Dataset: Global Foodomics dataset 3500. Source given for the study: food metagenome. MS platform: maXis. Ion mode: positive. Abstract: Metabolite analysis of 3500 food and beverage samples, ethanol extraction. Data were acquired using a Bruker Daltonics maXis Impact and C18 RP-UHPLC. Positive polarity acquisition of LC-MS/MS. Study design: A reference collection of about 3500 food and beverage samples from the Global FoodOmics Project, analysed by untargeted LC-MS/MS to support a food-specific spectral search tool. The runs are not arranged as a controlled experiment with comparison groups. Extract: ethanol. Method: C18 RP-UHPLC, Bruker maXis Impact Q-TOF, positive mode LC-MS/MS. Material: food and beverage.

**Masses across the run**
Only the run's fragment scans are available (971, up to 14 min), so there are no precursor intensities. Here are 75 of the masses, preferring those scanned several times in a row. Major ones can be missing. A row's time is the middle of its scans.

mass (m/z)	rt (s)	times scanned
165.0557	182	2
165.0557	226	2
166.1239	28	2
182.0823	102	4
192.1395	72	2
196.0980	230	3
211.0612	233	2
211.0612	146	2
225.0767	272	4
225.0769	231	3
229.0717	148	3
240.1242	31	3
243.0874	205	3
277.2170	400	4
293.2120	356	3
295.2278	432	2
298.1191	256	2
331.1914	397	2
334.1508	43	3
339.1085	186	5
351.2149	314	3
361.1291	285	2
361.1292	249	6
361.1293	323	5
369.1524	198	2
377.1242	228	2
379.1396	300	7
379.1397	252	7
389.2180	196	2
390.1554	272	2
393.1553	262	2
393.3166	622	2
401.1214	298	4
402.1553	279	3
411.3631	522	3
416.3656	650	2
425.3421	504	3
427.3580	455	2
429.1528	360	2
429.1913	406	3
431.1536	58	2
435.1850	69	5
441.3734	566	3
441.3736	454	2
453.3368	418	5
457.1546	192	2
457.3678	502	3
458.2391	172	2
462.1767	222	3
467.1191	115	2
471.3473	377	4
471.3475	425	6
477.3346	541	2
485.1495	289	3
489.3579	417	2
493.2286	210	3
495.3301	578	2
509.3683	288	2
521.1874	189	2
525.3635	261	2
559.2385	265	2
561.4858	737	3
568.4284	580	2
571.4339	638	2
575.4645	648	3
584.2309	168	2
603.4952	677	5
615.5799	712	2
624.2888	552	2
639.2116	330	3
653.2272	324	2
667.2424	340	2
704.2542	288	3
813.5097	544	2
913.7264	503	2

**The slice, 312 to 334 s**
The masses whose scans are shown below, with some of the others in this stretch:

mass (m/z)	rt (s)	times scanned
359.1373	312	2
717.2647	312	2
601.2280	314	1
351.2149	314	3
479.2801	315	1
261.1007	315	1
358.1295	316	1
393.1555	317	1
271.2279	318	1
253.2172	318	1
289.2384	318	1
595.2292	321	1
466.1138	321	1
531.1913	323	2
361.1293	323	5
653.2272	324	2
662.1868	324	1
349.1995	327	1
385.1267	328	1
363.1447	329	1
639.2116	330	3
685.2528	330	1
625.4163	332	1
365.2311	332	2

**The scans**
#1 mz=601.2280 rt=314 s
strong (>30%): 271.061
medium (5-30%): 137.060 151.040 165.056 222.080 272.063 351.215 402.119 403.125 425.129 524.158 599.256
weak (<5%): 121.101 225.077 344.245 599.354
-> Best ion formula, uncertain: C31H37O12+. Confidence 0.52.
Peak formulas, by exact mass: 121.101 C9H13+; 137.060 C8H9O2+; 151.040 C8H7O3+; 165.056 C9H9O3+; 225.077 C11H13O5+; 271.061 C15H11O5+; 402.119 C17H22O11+•

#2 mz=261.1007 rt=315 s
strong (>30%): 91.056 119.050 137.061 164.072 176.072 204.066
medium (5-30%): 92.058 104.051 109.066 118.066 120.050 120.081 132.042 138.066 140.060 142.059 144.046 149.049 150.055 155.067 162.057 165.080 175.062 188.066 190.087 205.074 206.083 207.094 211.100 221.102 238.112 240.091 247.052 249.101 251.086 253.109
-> Fragments with one fitting formula: 120.081 C8H10N+, 118.066 C8H8N+, 109.066 C7H9O+, 104.051 C7H6N+.

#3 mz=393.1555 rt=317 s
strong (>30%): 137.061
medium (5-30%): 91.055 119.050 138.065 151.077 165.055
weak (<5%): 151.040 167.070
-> C20H25O8+; most likely C20H24O8 as [M+H]+. No structure assigned. Confidence 0.72.
Peak formulas, by exact mass: 91.055 C7H7+; 119.050 C8H7O+; 137.061 C8H9O2+; 151.040 C8H7O3+; 151.077 C9H11O2+; 165.055 C9H9O3+

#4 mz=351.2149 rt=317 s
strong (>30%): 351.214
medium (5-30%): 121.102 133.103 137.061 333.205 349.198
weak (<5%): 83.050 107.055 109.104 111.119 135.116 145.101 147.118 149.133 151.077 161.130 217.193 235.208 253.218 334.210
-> Formula candidates: C15H31N2O7+, score 0.14. Precursor loses H2O to 333.205. Fragments with one fitting formula: 151.077 C9H11O2+, 149.133 C11H17+, 147.118 C11H15+, 121.102 C9H13+, 83.050 C5H7O+.

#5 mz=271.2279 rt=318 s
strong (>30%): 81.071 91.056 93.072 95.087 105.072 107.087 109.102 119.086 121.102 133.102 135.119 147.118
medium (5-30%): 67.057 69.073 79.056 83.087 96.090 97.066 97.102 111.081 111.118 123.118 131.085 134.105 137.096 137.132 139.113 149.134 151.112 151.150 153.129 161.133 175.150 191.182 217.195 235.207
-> Level 3: related to the [M+H]+ ion of 11-deoxy Prostaglandin F1-beta, CCCCCC(O)C=CC1CCC(O)C1CCCCCCC(=O)O, with -C4H6O (-70.0419 Da). (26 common, 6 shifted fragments) Ion C16H31O3+, neutral C16H30O3. The formula is firmer than the structure.
Peak formulas, by exact mass: 91.056 C7H7+; 95.087 C7H11+ (C9H20O3 lost); 97.102 C7H13+ (C9H18O3 lost); 107.087 C8H11+; 109.102 C8H13+ (C8H18O3 lost); 119.086 C9H11+; 121.102 C9H13+; 123.118 C9H15+ (C7H16O3 lost); 133.102 C10H13+; 135.119 C10H15+; 147.118 C11H15+; 149.134 C11H17+; 151.150 C11H19+ (C5H12O3 lost); 175.150 C13H19+; 235.207 C16H27O+ (2 H2O lost)

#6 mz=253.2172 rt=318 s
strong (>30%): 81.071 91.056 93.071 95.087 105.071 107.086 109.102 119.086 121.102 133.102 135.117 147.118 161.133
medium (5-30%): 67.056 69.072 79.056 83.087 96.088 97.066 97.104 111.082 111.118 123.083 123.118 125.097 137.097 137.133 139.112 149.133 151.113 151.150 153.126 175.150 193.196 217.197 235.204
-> Appears at about the same time as scan 5, and the two masses fit one molecule, C16H30O3, as [M+H]+ there and [M+H-H2O]+ here. The ion is then C16H29O2+.
Peak formulas, by exact mass: 83.087 C6H11+ (C10H18O2 lost); 93.071 C7H9+ (C9H20O2 lost); 97.066 C6H9O+ (C10H20O lost); 105.071 C8H9+; 107.086 C8H11+ (C8H18O2 lost); 109.102 C8H13+ (C8H16O2 lost); 111.082 C7H11O+ (C9H18O lost); 111.118 C8H15+ (C8H14O2 lost); 119.086 C9H11+; 121.102 C9H13+ (C7H16O2 lost); 123.118 C9H15+ (C7H14O2 lost); 125.097 C8H13O+ (C8H16O lost); 133.102 C10H13+; 135.117 C10H15+ (C6H14O2 lost); 137.097 C9H13O+ (C7H16O lost); 137.133 C10H17+ (C6H12O2 lost); 149.133 C11H17+ (C5H12O2 lost); 151.113 C10H15O+ (C6H14O lost); 193.196 C14H25+ (C2H4O2 lost); 217.197 C16H25+ (2 H2O lost)

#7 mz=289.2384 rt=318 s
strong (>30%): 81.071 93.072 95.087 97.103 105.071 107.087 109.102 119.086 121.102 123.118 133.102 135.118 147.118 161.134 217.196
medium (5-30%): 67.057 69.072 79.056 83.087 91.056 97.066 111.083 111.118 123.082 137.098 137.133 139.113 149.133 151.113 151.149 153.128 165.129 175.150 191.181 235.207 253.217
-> C16H33O4+; most likely C16H32O4 as [M+H]+. No structure assigned. Confidence 1.00.
Candidates for C16H32O4 [M+H]+, with the chance of each: 9,16-dihydroxy-palmitic acid, O=C(O)CCCCCCCC(O)CCCCCCCO: 6%; 10,16-dihydroxyhexadecanoic acid, O=C(O)CCCCCCCCC(O)CCCCCCO: 5%; 8,16-dihydroxyhexadecanoic acid, O=C(O)CCCCCCC(O)CCCCCCCCO: 4%; other: 85%
Peak formulas, by exact mass: 91.056 C7H7+; 95.087 C7H11+; 97.103 C7H13+ (C9H20O4 lost); 105.071 C8H9+; 107.087 C8H11+; 109.102 C8H13+; 111.118 C8H15+ (C8H18O4 lost); 119.086 C9H11+; 121.102 C9H13+; 123.082 C8H11O+; 123.118 C9H15+; 133.102 C10H13+; 135.118 C10H15+; 137.098 C9H13O+; 137.133 C10H17+; 139.113 C9H15O+; 147.118 C11H15+; 149.133 C11H17+; 151.113 C10H15O+; 151.149 C11H19+; 153.128 C10H17O+; 175.150 C13H19+; 191.181 C14H23+; 217.196 C16H25+; 235.207 C16H27O+ (3 H2O lost); 253.217 C16H29O2+ (2 H2O lost)

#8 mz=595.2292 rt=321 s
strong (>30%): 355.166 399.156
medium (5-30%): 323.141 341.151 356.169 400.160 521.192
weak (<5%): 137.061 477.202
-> Best formula C32H32F2N2O7 as [M+H]+; not identified further.
Peak formulas, by exact mass: 341.151 C19H21N2O4+; 355.166 C20H23N2O4+

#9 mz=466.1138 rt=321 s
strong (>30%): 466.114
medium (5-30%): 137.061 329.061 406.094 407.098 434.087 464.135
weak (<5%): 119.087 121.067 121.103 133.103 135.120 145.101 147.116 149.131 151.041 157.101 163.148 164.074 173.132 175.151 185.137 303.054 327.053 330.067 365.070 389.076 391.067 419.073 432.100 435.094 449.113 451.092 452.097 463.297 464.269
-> Precursor loses C2H4O2 to 406.094. Fragments with one fitting formula: 157.101 C12H13+, 137.061 C8H9O2+, 133.103 C10H13+, 119.087 C9H11+.

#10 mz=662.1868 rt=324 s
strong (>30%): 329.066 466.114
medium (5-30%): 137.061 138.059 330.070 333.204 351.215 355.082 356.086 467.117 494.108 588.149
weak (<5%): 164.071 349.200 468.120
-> Formula candidates: C32H33NNaO13+, score 0.08.

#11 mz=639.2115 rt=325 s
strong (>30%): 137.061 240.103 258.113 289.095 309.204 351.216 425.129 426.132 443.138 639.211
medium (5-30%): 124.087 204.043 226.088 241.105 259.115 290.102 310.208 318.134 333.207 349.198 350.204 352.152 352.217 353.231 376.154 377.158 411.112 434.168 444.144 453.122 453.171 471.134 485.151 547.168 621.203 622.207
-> Precursor loses H2O to 621.203. Fragments with one fitting formula: 124.087 C6H10N3+.

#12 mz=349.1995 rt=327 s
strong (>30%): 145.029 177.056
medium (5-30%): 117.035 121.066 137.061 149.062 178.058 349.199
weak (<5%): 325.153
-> Formula candidates: C18H30NaO5+, score 0.09. Fragments with one fitting formula: 121.066 C8H9O+.

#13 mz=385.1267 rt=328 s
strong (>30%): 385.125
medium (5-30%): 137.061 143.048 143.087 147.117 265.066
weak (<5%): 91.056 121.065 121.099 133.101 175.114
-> Fragments with one fitting formula: 147.117 C11H15+, 143.087 C11H11+, 133.101 C10H13+.

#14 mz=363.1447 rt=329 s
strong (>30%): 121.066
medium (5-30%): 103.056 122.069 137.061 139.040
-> [M+H]+ of C19H22O7; a weak lead is COC(=O)C1=COC(C)C(C=O)C1CC(=O)OCCc1ccc(O)cc1 or something close to it. Confidence 0.51.
Peak formulas, by exact mass: 103.056 C8H7+; 121.066 C8H9O+; 137.061 C8H9O2+; 139.040 C7H7O3+

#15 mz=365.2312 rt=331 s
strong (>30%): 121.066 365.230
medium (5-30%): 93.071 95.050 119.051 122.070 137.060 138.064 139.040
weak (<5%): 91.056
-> Fragments with one fitting formula: 121.066 C8H9O+, 95.050 C6H7O+, 93.071 C7H9+.

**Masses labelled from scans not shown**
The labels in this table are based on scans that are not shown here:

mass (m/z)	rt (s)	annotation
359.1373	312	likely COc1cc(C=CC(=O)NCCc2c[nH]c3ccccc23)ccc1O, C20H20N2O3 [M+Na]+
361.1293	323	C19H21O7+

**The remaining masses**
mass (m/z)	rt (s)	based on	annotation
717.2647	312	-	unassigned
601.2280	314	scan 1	tentatively C31H37O12+
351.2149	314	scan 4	unassigned
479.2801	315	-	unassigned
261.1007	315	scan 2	unassigned
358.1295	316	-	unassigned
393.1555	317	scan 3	probably C20H24O8 [M+H]+
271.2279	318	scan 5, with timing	probably [M+H-H2O]+ of the molecule that gives 289.2384 (C16H32O4)
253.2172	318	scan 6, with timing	probably [M+H-2H2O]+ of the molecule that gives 289.2384 (C16H32O4)
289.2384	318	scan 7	probably C16H32O4 [M+H]+
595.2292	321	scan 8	probably C32H32F2N2O7 [M+H]+
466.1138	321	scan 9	unassigned
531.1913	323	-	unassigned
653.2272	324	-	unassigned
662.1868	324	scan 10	unassigned
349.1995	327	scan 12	unassigned
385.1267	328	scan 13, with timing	probably [M+Na]+ of the molecule that gives 363.1447 (tentatively COC(=O)C1=COC(C)C(C=O)C1CC(=O)OCCc1ccc(O)cc1 or an isomer)
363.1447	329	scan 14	tentatively COC(=O)C1=COC(C)C(C=O)C1CC(=O)OCCc1ccc(O)cc1 or an isomer, C19H22O7 [M+H]+
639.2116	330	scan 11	unassigned
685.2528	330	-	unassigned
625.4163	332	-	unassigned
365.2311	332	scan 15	unassigned

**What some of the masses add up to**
- At 318 s, 3 masses probably come from one molecule, C16H32O4: 289.2384 [M+H]+, 271.2279 [M+H-H2O]+ and 253.2172 [M+H-2H2O]+.
- At 329 s, 2 masses probably come from one molecule, tentatively COC(=O)C1=COC(C)C(C=O)C1CC(=O)OCCc1ccc(O)cc1 or an isomer (C19H22O7): 363.1447 [M+H]+ and 385.1267 [M+Na]+.